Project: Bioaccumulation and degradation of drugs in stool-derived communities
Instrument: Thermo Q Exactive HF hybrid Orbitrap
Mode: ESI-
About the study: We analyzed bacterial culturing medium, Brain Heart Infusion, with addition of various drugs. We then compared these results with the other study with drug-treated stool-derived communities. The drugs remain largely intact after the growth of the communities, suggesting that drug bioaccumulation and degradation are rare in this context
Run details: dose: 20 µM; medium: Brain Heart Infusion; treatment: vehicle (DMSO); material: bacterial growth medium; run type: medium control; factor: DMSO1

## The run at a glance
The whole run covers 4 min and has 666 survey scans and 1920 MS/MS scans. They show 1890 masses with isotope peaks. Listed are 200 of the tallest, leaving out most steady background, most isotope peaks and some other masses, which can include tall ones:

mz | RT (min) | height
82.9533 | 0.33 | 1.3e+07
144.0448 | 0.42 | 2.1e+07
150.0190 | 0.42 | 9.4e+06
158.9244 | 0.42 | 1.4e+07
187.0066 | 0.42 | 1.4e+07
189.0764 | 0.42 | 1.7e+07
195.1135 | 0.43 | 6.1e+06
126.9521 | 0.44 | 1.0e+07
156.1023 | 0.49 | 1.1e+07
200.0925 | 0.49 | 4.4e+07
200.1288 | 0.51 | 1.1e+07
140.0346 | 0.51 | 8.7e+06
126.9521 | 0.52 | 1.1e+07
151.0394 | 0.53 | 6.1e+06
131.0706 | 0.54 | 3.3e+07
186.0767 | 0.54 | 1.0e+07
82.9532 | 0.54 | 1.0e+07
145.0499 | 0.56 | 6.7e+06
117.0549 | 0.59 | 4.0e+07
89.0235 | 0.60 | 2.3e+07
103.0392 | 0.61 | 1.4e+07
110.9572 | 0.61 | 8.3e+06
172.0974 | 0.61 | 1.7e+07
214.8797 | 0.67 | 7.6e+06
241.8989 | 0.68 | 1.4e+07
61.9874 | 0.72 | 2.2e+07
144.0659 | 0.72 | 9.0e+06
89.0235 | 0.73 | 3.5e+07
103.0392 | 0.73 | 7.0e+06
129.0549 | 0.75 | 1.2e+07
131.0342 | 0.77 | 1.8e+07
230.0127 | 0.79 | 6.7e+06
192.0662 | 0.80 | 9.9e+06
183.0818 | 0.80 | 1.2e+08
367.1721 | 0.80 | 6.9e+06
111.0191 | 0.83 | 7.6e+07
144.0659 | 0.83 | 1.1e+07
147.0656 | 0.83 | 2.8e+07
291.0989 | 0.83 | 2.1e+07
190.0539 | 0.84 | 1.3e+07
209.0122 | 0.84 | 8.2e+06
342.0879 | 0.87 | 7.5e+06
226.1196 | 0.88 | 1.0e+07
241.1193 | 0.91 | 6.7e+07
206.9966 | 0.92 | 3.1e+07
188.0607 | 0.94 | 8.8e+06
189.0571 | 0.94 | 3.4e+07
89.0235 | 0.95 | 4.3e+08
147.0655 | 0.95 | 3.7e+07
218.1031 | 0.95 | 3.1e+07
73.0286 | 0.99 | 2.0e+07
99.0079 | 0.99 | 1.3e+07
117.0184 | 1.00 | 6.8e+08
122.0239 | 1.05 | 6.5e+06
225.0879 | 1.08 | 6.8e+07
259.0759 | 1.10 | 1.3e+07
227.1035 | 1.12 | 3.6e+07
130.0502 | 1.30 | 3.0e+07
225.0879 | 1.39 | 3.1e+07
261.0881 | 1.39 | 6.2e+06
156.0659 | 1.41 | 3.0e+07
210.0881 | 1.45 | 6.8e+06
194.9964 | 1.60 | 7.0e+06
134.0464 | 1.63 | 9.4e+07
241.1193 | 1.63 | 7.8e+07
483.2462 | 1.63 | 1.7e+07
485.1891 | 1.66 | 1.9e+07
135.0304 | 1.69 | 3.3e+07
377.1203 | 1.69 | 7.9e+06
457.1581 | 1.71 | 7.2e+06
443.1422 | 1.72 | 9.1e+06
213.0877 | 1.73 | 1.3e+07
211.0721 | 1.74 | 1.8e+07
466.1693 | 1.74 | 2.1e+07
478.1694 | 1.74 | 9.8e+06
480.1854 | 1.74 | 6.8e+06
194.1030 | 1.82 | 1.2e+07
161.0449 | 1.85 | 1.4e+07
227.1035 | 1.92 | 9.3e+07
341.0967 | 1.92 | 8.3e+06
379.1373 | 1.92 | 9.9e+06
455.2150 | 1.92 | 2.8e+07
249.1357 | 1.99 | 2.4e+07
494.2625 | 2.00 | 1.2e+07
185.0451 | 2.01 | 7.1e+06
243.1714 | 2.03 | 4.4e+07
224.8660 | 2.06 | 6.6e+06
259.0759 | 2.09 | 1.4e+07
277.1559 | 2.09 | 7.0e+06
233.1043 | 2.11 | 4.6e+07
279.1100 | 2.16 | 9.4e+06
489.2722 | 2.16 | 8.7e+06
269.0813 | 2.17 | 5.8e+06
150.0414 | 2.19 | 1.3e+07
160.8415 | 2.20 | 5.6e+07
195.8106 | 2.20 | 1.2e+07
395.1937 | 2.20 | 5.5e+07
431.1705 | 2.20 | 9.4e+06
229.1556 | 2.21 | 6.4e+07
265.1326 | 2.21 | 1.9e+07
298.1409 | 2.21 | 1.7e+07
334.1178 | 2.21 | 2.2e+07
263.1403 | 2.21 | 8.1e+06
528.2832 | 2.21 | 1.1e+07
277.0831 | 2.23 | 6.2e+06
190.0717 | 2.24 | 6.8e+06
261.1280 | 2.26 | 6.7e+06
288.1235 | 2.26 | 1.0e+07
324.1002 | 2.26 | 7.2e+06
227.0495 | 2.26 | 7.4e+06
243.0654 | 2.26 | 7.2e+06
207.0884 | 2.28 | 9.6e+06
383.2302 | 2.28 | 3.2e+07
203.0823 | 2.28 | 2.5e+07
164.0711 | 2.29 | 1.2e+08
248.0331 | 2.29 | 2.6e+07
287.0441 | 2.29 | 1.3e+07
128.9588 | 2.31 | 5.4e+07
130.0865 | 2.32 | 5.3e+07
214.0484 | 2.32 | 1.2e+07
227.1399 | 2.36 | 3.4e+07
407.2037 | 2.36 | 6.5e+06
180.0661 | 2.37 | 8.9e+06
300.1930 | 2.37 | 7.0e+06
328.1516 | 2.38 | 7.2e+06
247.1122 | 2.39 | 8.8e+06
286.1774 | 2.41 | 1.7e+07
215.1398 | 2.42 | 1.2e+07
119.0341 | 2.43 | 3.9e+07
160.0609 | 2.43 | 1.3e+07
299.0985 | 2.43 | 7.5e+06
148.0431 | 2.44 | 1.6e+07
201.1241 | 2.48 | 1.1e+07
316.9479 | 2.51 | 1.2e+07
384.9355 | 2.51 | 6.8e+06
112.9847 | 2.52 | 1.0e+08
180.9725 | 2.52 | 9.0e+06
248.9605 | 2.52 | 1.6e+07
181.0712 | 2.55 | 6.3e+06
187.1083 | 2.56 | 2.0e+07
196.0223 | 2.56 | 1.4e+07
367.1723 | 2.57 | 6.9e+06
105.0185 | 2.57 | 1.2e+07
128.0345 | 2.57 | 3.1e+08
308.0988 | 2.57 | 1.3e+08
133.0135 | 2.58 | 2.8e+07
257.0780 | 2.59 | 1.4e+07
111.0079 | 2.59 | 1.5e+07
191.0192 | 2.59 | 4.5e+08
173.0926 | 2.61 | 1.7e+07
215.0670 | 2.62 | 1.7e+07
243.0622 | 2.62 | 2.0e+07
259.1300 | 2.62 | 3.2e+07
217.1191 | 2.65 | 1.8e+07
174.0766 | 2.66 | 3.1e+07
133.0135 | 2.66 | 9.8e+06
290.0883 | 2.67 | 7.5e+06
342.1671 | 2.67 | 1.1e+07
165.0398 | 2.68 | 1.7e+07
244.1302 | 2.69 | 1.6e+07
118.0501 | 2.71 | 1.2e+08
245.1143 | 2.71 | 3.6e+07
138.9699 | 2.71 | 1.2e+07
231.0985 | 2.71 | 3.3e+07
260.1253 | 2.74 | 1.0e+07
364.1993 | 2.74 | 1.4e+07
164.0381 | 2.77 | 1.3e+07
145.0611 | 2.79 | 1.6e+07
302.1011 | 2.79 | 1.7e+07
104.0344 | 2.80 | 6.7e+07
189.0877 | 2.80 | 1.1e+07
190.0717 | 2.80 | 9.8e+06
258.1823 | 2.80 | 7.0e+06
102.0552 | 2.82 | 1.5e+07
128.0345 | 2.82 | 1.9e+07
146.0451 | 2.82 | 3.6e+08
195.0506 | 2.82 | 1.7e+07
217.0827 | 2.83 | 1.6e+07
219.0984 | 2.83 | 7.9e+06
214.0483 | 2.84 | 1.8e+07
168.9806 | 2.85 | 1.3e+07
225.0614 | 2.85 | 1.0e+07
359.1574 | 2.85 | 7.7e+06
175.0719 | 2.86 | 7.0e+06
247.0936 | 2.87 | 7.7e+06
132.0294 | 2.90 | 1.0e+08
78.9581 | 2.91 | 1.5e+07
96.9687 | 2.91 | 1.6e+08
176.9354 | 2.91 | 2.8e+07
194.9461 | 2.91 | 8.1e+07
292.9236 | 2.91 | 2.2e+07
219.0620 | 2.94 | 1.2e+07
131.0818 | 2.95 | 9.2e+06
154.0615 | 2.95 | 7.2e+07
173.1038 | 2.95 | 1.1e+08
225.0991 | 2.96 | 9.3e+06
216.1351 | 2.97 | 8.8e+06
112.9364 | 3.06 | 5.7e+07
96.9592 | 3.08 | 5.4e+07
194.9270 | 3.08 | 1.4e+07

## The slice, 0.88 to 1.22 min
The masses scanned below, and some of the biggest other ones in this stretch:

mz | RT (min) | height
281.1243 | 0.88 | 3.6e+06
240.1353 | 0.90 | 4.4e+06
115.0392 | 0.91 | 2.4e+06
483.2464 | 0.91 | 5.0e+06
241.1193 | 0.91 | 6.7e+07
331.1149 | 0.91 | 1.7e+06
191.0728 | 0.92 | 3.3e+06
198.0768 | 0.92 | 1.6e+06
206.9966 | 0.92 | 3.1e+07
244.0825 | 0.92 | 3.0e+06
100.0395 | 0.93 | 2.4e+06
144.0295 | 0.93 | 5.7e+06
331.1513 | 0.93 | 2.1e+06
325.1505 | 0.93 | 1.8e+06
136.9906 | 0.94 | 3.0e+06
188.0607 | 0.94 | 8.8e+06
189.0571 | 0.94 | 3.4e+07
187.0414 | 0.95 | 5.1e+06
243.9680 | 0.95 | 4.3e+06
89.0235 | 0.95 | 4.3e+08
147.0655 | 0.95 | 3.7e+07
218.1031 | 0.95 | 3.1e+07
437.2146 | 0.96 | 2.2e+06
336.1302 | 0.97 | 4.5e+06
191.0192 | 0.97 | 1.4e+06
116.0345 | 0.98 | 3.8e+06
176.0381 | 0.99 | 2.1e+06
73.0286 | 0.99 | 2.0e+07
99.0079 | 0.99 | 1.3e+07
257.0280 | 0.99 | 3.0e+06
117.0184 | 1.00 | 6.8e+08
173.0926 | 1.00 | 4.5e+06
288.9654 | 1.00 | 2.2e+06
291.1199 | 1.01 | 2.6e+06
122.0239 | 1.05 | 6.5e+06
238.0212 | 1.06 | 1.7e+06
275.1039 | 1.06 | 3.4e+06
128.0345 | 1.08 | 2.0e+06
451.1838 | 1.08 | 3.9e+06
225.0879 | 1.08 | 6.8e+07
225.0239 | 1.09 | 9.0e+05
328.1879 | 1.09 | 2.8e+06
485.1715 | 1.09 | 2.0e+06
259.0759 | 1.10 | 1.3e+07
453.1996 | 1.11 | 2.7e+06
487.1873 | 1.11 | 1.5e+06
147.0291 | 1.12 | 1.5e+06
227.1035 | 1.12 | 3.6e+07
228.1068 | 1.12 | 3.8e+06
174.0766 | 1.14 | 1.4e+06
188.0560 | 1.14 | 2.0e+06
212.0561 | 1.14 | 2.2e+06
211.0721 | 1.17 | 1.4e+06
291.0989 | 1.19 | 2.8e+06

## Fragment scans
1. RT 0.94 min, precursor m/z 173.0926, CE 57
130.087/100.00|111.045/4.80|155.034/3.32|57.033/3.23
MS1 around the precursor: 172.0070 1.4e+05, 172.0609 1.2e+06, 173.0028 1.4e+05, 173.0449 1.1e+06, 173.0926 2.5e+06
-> Likely formula C7H14N2O3 ([M-H]-, ion C7H13N2O3-). Confidence 0.99. Class: Carboxylic acids and derivatives.
Annotated peaks: 111.045 = C6H7O2- (CH6N2O lost); 130.087 = C6H12NO2- (HNCO lost)
Ranked candidates for C7H14N2O3 [M-H]-: CC(C)CC(NC(N)=O)C(=O)O, p=19%; 2-(carbamoylamino)-3-methylpentanoic acid, CCC(C)C(NC(N)=O)C(=O)O, p=15%; something else, p=66%

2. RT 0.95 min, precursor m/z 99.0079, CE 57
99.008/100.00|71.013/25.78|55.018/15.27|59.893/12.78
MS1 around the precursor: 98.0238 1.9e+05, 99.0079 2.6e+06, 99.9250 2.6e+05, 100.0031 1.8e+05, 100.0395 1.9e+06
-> Likely formula C4H4O3 ([M-H]-, ion C4H3O3-). Confidence 0.92.
Annotated peaks: 55.018 = C3H3O- (CO2 lost); 71.013 = C3H3O2- (CO lost); 99.008 = C4H3O3- precursor
Ranked candidates for C4H4O3 [M-H]-: Succinic anhydride, O=C1CCC(=O)O1, p=37%; 1-(2,4-dioxabicyclo[1.1.0]butan-1-yl)ethanone, CC(=O)C12OC1O2, p=8%; 3,6-dioxabicyclo[3.1.0]hexan-2-one, O=C1OCC2OC12, p=6%; 2-hydroxyfuran-3-one, O=C1C=COC1O, p=4%; something else, p=45%

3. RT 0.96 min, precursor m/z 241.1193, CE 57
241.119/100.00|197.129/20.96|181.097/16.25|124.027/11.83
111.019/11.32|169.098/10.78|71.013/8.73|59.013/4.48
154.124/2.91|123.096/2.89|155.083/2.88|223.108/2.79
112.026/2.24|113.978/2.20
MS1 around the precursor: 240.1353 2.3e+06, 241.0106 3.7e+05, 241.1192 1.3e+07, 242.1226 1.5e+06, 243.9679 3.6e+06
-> Composition C11H17N2O4-; not identified further. Confidence 1.00.
Annotated peaks: 59.013 = C2H3O2-; 71.013 = C3H3O2-; 111.019 = C4H3N2O2-; 154.124 = C9H16NO- (C2HNO3 lost); 155.083 = C7H11N2O2- (C4H6O2 lost); 169.098 = C8H13N2O2- (C3H4O2 lost); 181.097 = C9H13N2O2- (C2H4O2 lost); 197.129 = C10H17N2O2- (CO2 lost); 223.108 = C11H15N2O3- (H2O lost); 241.119 = C11H17N2O4- precursor

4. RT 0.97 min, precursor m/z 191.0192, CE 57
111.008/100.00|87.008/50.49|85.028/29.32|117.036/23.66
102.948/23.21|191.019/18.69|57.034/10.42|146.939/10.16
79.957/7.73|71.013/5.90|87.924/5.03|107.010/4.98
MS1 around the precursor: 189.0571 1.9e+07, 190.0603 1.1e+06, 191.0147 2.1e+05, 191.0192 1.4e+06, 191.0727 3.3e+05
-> Level 2: Citric acid | C6H8O7 | [M-H]- | O=C(O)C(O)(CC(=O)O)CC(=O)O Stereochemistry is not determined. Class: Organic acids and derivatives / Carboxylic acids and derivatives.
Annotated peaks: 57.034 = C3H5O-; 85.028 = C4H5O2-; 87.008 = C3H3O3-; 111.008 = C5H3O3- (CH4O4 lost); 191.019 = C6H7O7- precursor

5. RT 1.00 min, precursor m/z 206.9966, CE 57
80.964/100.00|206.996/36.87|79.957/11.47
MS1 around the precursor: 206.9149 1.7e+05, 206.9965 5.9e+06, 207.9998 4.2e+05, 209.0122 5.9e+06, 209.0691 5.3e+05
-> Likely formula C6H8O6S ([M-H]-, ion C6H7O6S-). Confidence 0.99.
Annotated peaks: 80.964 = HO3S-; 206.996 = C6H7O6S- precursor
Ranked candidates for C6H8O6S [M-H]-: hydroxy-[5-(hydroxymethyl)furan-2-yl]methanesulfonic acid, O=S(=O)(O)C(O)c1ccc(CO)o1, p=31%; 2-(2,5-dioxooxolan-3-yl)ethanesulfonic acid, O=C1CC(CCS(=O)(=O)O)C(=O)O1, p=5%; (4-methyl-2,5-dioxooxolan-3-yl)methanesulfonic acid, CC1C(=O)OC(=O)C1CS(=O)(=O)O, p=5%; 4.5-Dimethyl-3-hydroxy-2,5-dihydrofuran-2-one sulfate, CC1=C(OS(=O)(=O)O)C(=O)OC1C, p=3%; something else, p=56%

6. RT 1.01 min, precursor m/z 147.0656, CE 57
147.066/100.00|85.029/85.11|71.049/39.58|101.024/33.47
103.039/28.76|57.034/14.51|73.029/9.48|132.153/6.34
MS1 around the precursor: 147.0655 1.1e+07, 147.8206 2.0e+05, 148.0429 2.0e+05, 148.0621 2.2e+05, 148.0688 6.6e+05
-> Composition C6H11O4-; not identified further. Confidence 1.00.
Annotated peaks: 57.034 = C3H5O- (C3H6O3 lost); 71.049 = C4H7O- (C2H4O3 lost); 73.029 = C3H5O2- (C3H6O2 lost); 85.029 = C4H5O2- (C2H6O2 lost); 101.024 = C4H5O3- (C2H6O lost); 103.039 = C4H7O3- (C2H4O lost); 147.066 = C6H11O4- precursor

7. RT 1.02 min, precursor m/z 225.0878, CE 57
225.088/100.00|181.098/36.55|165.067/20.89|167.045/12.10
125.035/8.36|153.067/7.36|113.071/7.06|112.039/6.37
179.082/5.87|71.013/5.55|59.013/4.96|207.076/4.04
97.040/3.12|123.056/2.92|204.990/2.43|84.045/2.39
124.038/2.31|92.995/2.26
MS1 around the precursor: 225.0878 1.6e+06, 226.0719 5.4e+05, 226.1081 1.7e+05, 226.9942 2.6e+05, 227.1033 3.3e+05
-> Composition C10H13N2O4-; not identified further. Confidence 1.00.
Annotated peaks: 59.013 = C2H3O2-; 71.013 = C3H3O2-; 84.045 = C4H6NO-; 97.040 = C4H5N2O-; 112.039 = C5H6NO2-; 113.071 = C5H9N2O-; 123.056 = C6H7N2O-; 124.038 = C6H6NO2-; 125.035 = C5H5N2O2-; 153.067 = C7H9N2O2- (C3H4O2 lost); 165.067 = C8H9N2O2- (C2H4O2 lost); 167.045 = C7H7N2O3- (C3H6O lost); 179.082 = C9H11N2O2- (CH2O2 lost); 181.098 = C9H13N2O2- (CO2 lost); 207.076 = C10H11N2O3- (H2O lost); 225.088 = C10H13N2O4- precursor

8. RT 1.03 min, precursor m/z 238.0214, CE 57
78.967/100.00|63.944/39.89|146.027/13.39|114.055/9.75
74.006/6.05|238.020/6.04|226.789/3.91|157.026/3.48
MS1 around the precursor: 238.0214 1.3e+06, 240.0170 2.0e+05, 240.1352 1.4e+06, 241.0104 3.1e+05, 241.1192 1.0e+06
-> Likely formula C7H13NO4S2 ([M-H]-, ion C7H12NO4S2-). Confidence 0.98. Class: Carboxylic acids and derivatives.
Annotated peaks: 74.006 = C2H4NS-; 78.967 = CH3S2-; 114.055 = C5H8NO2-; 146.027 = C5H8NO2S- (C2H4O2S lost); 238.020 = C7H12NO4S2- precursor
Ranked candidates for C7H13NO4S2 [M-H]-: CSSCC(NC(=O)C(C)O)C(=O)O (in silico), p=8%; CSSCC(NC(C)C(=O)O)C(=O)O (in silico), p=7%; something else, p=85%

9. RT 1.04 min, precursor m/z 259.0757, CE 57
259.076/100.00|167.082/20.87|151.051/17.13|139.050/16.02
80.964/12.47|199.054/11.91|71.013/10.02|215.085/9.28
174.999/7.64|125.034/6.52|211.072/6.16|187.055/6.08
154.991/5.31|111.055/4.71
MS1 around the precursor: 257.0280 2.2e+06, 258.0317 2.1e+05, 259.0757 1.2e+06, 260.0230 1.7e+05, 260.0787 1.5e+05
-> Composition C10H15N2O4S-; not identified further. Confidence 0.98. Class: Carboximidic acids and derivatives.
Annotated peaks: 71.013 = C3H3O2-; 80.964 = HO3S-; 111.055 = C5H7N2O-; 125.034 = C5H5N2O2-; 139.050 = C6H7N2O2-; 151.051 = C7H7N2O2-; 154.991 = C5H3N2O2S-; 167.082 = C8H11N2O2- (C2H4O2S lost); 199.054 = C8H11N2O2S- (C2H4O2 lost); 211.072 = C9H11N2O4- (CH4S lost); 215.085 = C9H15N2O2S- (CO2 lost); 259.076 = C10H15N2O4S- precursor

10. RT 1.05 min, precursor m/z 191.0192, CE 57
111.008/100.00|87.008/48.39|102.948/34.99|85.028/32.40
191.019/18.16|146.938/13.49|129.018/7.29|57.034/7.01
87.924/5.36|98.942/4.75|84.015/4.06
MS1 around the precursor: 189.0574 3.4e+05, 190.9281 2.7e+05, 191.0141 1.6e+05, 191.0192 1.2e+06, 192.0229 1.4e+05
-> [M-H]-, C6H8O7, O=C(O)CC(O)(CC(=O)O)C(=O)O, Citric acid [level 2] No standard was run, so an isomer is possible.
Annotated peaks: 57.034 = C3H5O-; 85.028 = C4H5O2-; 87.008 = C3H3O3-; 111.008 = C5H3O3- (CH4O4 lost); 129.018 = C5H5O4- (CH2O3 lost); 191.019 = C6H7O7- precursor

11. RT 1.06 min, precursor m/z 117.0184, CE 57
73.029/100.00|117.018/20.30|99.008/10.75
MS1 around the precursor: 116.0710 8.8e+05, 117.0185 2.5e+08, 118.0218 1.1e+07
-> Likely formula C4H6O4 ([M-H]-, ion C4H5O4-). Confidence 0.92.
Annotated peaks: 73.029 = C3H5O2- (CO2 lost); 99.008 = C4H3O3- (H2O lost); 117.018 = C4H5O4- precursor
Ranked candidates for C4H6O4 [M-H]-: Succinic acid, O=C(O)CCC(=O)O, p=44%; Methylmalonic acid, CC(C(=O)O)C(=O)O, p=5%; CC(O)C(=O)C(=O)O, p=4%; something else, p=47%

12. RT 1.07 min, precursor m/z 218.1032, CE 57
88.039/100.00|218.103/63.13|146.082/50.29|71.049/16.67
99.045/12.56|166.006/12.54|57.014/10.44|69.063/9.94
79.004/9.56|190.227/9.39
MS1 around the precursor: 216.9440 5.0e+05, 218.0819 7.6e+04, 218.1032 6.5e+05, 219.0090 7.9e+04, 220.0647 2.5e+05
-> Composition C9H16NO5-; not identified further. Confidence 1.00. Class: Organooxygen compounds.
Annotated peaks: 71.049 = C4H7O-; 88.039 = C3H6NO2-; 99.045 = C5H7O2-; 146.082 = C6H12NO3- (C3H4O2 lost); 218.103 = C9H16NO5- precursor

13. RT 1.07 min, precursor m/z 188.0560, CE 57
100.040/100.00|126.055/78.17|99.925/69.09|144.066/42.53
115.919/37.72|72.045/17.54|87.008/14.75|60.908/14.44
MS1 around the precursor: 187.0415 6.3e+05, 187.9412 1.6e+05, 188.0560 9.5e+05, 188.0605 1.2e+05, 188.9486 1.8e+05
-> Composition C7H10NO5-; not identified further. Confidence 1.00.
Annotated peaks: 72.045 = C3H6NO-; 87.008 = C3H3O3-; 100.040 = C4H6NO2- (C3H4O3 lost); 126.055 = C6H8NO2- (CH2O3 lost); 144.066 = C6H10NO3- (CO2 lost)

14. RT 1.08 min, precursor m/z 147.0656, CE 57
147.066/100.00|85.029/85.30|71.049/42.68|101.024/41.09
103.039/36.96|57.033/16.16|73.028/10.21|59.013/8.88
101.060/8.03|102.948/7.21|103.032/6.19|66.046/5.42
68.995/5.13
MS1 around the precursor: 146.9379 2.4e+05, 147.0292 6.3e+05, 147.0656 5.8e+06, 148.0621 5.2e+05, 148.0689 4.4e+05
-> Composition C6H11O4-; not identified further. Confidence 1.00.
Annotated peaks: 57.033 = C3H5O- (C3H6O3 lost); 59.013 = C2H3O2- (C4H8O2 lost); 71.049 = C4H7O- (C2H4O3 lost); 73.028 = C3H5O2- (C3H6O2 lost); 85.029 = C4H5O2- (C2H6O2 lost); 101.024 = C4H5O3- (C2H6O lost); 101.060 = C5H9O2- (CH2O2 lost); 103.039 = C4H7O3- (C2H4O lost); 147.066 = C6H11O4- precursor

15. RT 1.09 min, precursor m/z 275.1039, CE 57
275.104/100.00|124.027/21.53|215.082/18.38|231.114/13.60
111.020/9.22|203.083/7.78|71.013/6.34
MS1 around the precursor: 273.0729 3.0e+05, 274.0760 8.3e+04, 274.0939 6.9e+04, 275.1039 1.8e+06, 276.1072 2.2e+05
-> Composition C14H15N2O4-; not identified further. Confidence 0.98.
Annotated peaks: 71.013 = C3H3O2-; 111.020 = C4H3N2O2-; 203.083 = C11H11N2O2- (C3H4O2 lost); 215.082 = C12H11N2O2- (C2H4O2 lost); 231.114 = C13H15N2O2- (CO2 lost); 275.104 = C14H15N2O4- precursor

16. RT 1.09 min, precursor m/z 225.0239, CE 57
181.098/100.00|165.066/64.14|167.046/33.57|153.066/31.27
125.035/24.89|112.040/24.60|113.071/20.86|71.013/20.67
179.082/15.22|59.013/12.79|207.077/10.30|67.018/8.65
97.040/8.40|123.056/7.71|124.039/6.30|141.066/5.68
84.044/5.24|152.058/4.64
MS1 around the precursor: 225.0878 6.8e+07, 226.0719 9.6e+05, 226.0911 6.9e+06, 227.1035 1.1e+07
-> Fragments with one fitting formula: 71.013 C3H3O2-, 59.013 C2H3O2-. Formula: undetermined. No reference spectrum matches. The spectrum may be mixed.

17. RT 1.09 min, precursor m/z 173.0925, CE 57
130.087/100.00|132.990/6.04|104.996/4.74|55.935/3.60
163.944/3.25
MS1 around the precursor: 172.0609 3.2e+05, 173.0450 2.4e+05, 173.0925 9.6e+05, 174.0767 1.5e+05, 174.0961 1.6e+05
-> Likely formula C7H14N2O3 ([M-H]-, ion C7H13N2O3-). Confidence 0.93.
Annotated peaks: 130.087 = C6H12NO2- (HNCO lost)

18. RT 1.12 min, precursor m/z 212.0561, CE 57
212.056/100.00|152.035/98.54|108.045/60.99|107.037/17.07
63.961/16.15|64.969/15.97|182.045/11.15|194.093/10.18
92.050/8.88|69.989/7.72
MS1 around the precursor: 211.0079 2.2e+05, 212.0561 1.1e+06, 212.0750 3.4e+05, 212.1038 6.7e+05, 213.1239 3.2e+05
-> Composition C9H10NO5-; not identified further. Confidence 0.99.
Annotated peaks: 92.050 = C6H6N-; 108.045 = C6H6NO-; 152.035 = C7H6NO3- (C2H4O2 lost); 182.045 = C8H8NO4- (CH2O lost); 212.056 = C9H10NO5- precursor

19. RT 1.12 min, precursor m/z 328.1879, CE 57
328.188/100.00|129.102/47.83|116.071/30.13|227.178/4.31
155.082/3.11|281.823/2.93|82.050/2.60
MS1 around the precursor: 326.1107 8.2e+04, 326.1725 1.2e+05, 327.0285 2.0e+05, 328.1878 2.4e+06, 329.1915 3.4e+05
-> Composition C15H26N3O5-; not identified further. Confidence 0.94.
Annotated peaks: 116.071 = C5H10NO2-; 129.102 = C6H13N2O-; 155.082 = C7H11N2O2-; 328.188 = C15H26N3O5- precursor

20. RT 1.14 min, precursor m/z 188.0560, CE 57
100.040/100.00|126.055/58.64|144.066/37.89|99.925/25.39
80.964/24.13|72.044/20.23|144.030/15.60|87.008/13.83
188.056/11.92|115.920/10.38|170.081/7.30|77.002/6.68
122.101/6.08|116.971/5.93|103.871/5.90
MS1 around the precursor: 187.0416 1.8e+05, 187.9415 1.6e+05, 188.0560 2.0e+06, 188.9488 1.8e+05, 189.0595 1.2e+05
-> Likely formula C7H11NO5 ([M-H]-, ion C7H10NO5-). Confidence 0.97.
Annotated peaks: 72.044 = C3H6NO-; 87.008 = C3H3O3-; 100.040 = C4H6NO2- (C3H4O3 lost); 126.055 = C6H8NO2- (CH2O3 lost); 144.030 = C5H6NO4- (C2H4O lost); 144.066 = C6H10NO3- (CO2 lost); 188.056 = C7H10NO5- precursor
Ranked candidates for C7H11NO5 [M-H]-: CC(=O)C(=O)NC(C(=O)O)C(C)O (in silico), p=17%; something else, p=83%

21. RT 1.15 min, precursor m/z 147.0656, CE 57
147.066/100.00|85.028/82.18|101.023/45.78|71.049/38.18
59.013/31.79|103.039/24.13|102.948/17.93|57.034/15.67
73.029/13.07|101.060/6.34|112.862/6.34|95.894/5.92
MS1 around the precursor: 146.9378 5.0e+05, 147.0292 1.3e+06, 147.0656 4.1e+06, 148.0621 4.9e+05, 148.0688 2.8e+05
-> Composition C6H11O4-; not identified further. Confidence 1.00.
Annotated peaks: 57.034 = C3H5O- (C3H6O3 lost); 59.013 = C2H3O2- (C4H8O2 lost); 71.049 = C4H7O- (C2H4O3 lost); 73.029 = C3H5O2- (C3H6O2 lost); 85.028 = C4H5O2- (C2H6O2 lost); 101.023 = C4H5O3- (C2H6O lost); 101.060 = C5H9O2- (CH2O2 lost); 103.039 = C4H7O3- (C2H4O lost); 147.066 = C6H11O4- precursor

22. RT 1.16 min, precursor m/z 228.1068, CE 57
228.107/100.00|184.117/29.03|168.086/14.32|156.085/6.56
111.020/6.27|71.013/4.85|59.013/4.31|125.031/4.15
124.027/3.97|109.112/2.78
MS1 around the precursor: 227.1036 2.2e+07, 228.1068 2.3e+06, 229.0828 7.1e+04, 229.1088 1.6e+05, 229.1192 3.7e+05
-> Composition C10H15N2O4-; not identified further. What was isolated is the M+1 isotope of that ion.

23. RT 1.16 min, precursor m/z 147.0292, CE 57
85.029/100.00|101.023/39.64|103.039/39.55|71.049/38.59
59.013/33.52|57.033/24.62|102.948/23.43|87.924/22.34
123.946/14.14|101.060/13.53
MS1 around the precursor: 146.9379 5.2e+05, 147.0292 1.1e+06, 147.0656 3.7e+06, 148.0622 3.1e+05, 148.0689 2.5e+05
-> Composition C5H7O5-; not identified further. Confidence 1.00.
Annotated peaks: 57.033 = C3H5O- (C2H2O4 lost); 59.013 = C2H3O2- (C3H4O3 lost); 85.029 = C4H5O2- (CH2O3 lost); 101.023 = C4H5O3- (CH2O2 lost); 103.039 = C4H7O3- (CO2 lost)

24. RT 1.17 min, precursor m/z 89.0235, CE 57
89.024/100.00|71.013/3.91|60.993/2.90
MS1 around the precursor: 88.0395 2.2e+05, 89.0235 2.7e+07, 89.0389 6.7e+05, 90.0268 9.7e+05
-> Likely formula C3H6O3 ([M-H]-, ion C3H5O3-). A better scan would help confirm this. Confidence 0.89.
Annotated peaks: 60.993 = CHO3- (C2H4 lost); 71.013 = C3H3O2- (H2O lost); 89.024 = C3H5O3- precursor
Ranked candidates for C3H6O3 [M-H]-: Glyceraldehyde, O=CC(O)CO, p=14%; Lactic acid, CC(O)C(=O)O, p=14%; 3,3-dihydroxypropanal, O=CCC(O)O, p=3%; something else, p=69%

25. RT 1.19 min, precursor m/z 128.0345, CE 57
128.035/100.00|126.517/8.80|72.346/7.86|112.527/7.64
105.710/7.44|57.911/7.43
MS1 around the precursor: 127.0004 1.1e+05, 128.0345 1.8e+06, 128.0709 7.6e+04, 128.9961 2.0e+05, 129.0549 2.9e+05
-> Tentative composition C5H6NO3-. A better scan would help confirm this.

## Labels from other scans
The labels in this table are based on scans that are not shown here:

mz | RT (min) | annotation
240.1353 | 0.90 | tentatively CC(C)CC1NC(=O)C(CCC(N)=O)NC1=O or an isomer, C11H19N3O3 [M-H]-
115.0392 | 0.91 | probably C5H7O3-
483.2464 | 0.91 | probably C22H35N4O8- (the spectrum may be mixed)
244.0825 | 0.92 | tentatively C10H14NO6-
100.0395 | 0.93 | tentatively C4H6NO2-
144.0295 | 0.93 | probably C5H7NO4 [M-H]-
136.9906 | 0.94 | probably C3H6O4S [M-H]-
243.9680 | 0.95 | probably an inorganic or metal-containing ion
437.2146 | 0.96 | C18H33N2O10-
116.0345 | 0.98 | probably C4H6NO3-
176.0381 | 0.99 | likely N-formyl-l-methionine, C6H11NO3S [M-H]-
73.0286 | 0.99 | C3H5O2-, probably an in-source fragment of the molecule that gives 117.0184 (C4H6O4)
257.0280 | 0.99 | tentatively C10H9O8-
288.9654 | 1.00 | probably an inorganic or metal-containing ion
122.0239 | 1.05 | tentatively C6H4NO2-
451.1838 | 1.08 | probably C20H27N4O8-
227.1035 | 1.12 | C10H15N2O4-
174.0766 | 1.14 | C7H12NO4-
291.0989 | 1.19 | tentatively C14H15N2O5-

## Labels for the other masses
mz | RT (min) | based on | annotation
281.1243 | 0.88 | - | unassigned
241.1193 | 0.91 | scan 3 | C11H17N2O4-
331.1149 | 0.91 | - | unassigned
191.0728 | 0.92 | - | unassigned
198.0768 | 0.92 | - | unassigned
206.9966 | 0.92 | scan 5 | probably C6H8O6S [M-H]-
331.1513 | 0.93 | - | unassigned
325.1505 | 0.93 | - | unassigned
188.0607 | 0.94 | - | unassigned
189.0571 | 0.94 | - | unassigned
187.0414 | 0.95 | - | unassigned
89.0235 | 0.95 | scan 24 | probably C3H6O3 [M-H]-
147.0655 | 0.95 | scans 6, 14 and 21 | C6H11O4-
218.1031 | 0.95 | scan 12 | C9H16NO5-
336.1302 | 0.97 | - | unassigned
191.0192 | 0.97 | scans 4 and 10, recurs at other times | putatively Citric acid, C6H8O7 [M-H]- (perhaps background, or a peak's tail)
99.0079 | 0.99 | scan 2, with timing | C4H3O3-, probably an in-source fragment of the molecule that gives 117.0184 (C4H6O4)
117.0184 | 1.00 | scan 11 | probably C4H6O4 [M-H]-
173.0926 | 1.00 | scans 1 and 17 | probably C7H14N2O3 [M-H]-
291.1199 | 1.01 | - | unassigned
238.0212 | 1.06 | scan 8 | probably C7H13NO4S2 [M-H]-
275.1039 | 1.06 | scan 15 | C14H15N2O4-
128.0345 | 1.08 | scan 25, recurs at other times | tentatively C5H6NO3- (perhaps background, or a peak's tail)
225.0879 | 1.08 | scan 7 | C10H13N2O4-
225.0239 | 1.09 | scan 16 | unassigned
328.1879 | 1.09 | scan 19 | C15H26N3O5-
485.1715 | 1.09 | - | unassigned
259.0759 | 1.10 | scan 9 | C10H15N2O4S-
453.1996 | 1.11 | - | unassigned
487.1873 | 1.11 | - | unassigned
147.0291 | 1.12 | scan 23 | C5H7O5-
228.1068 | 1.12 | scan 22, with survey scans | probably an isotope peak of 227.1035
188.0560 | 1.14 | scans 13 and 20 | probably C7H11NO5 [M-H]-
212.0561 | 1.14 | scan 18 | C9H10NO5-
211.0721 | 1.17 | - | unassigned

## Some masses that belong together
- At 1.00 min, 3 masses probably come from one molecule, C4H6O4: 117.0184 [M-H]-, 73.0286 fragment and 99.0079 fragment.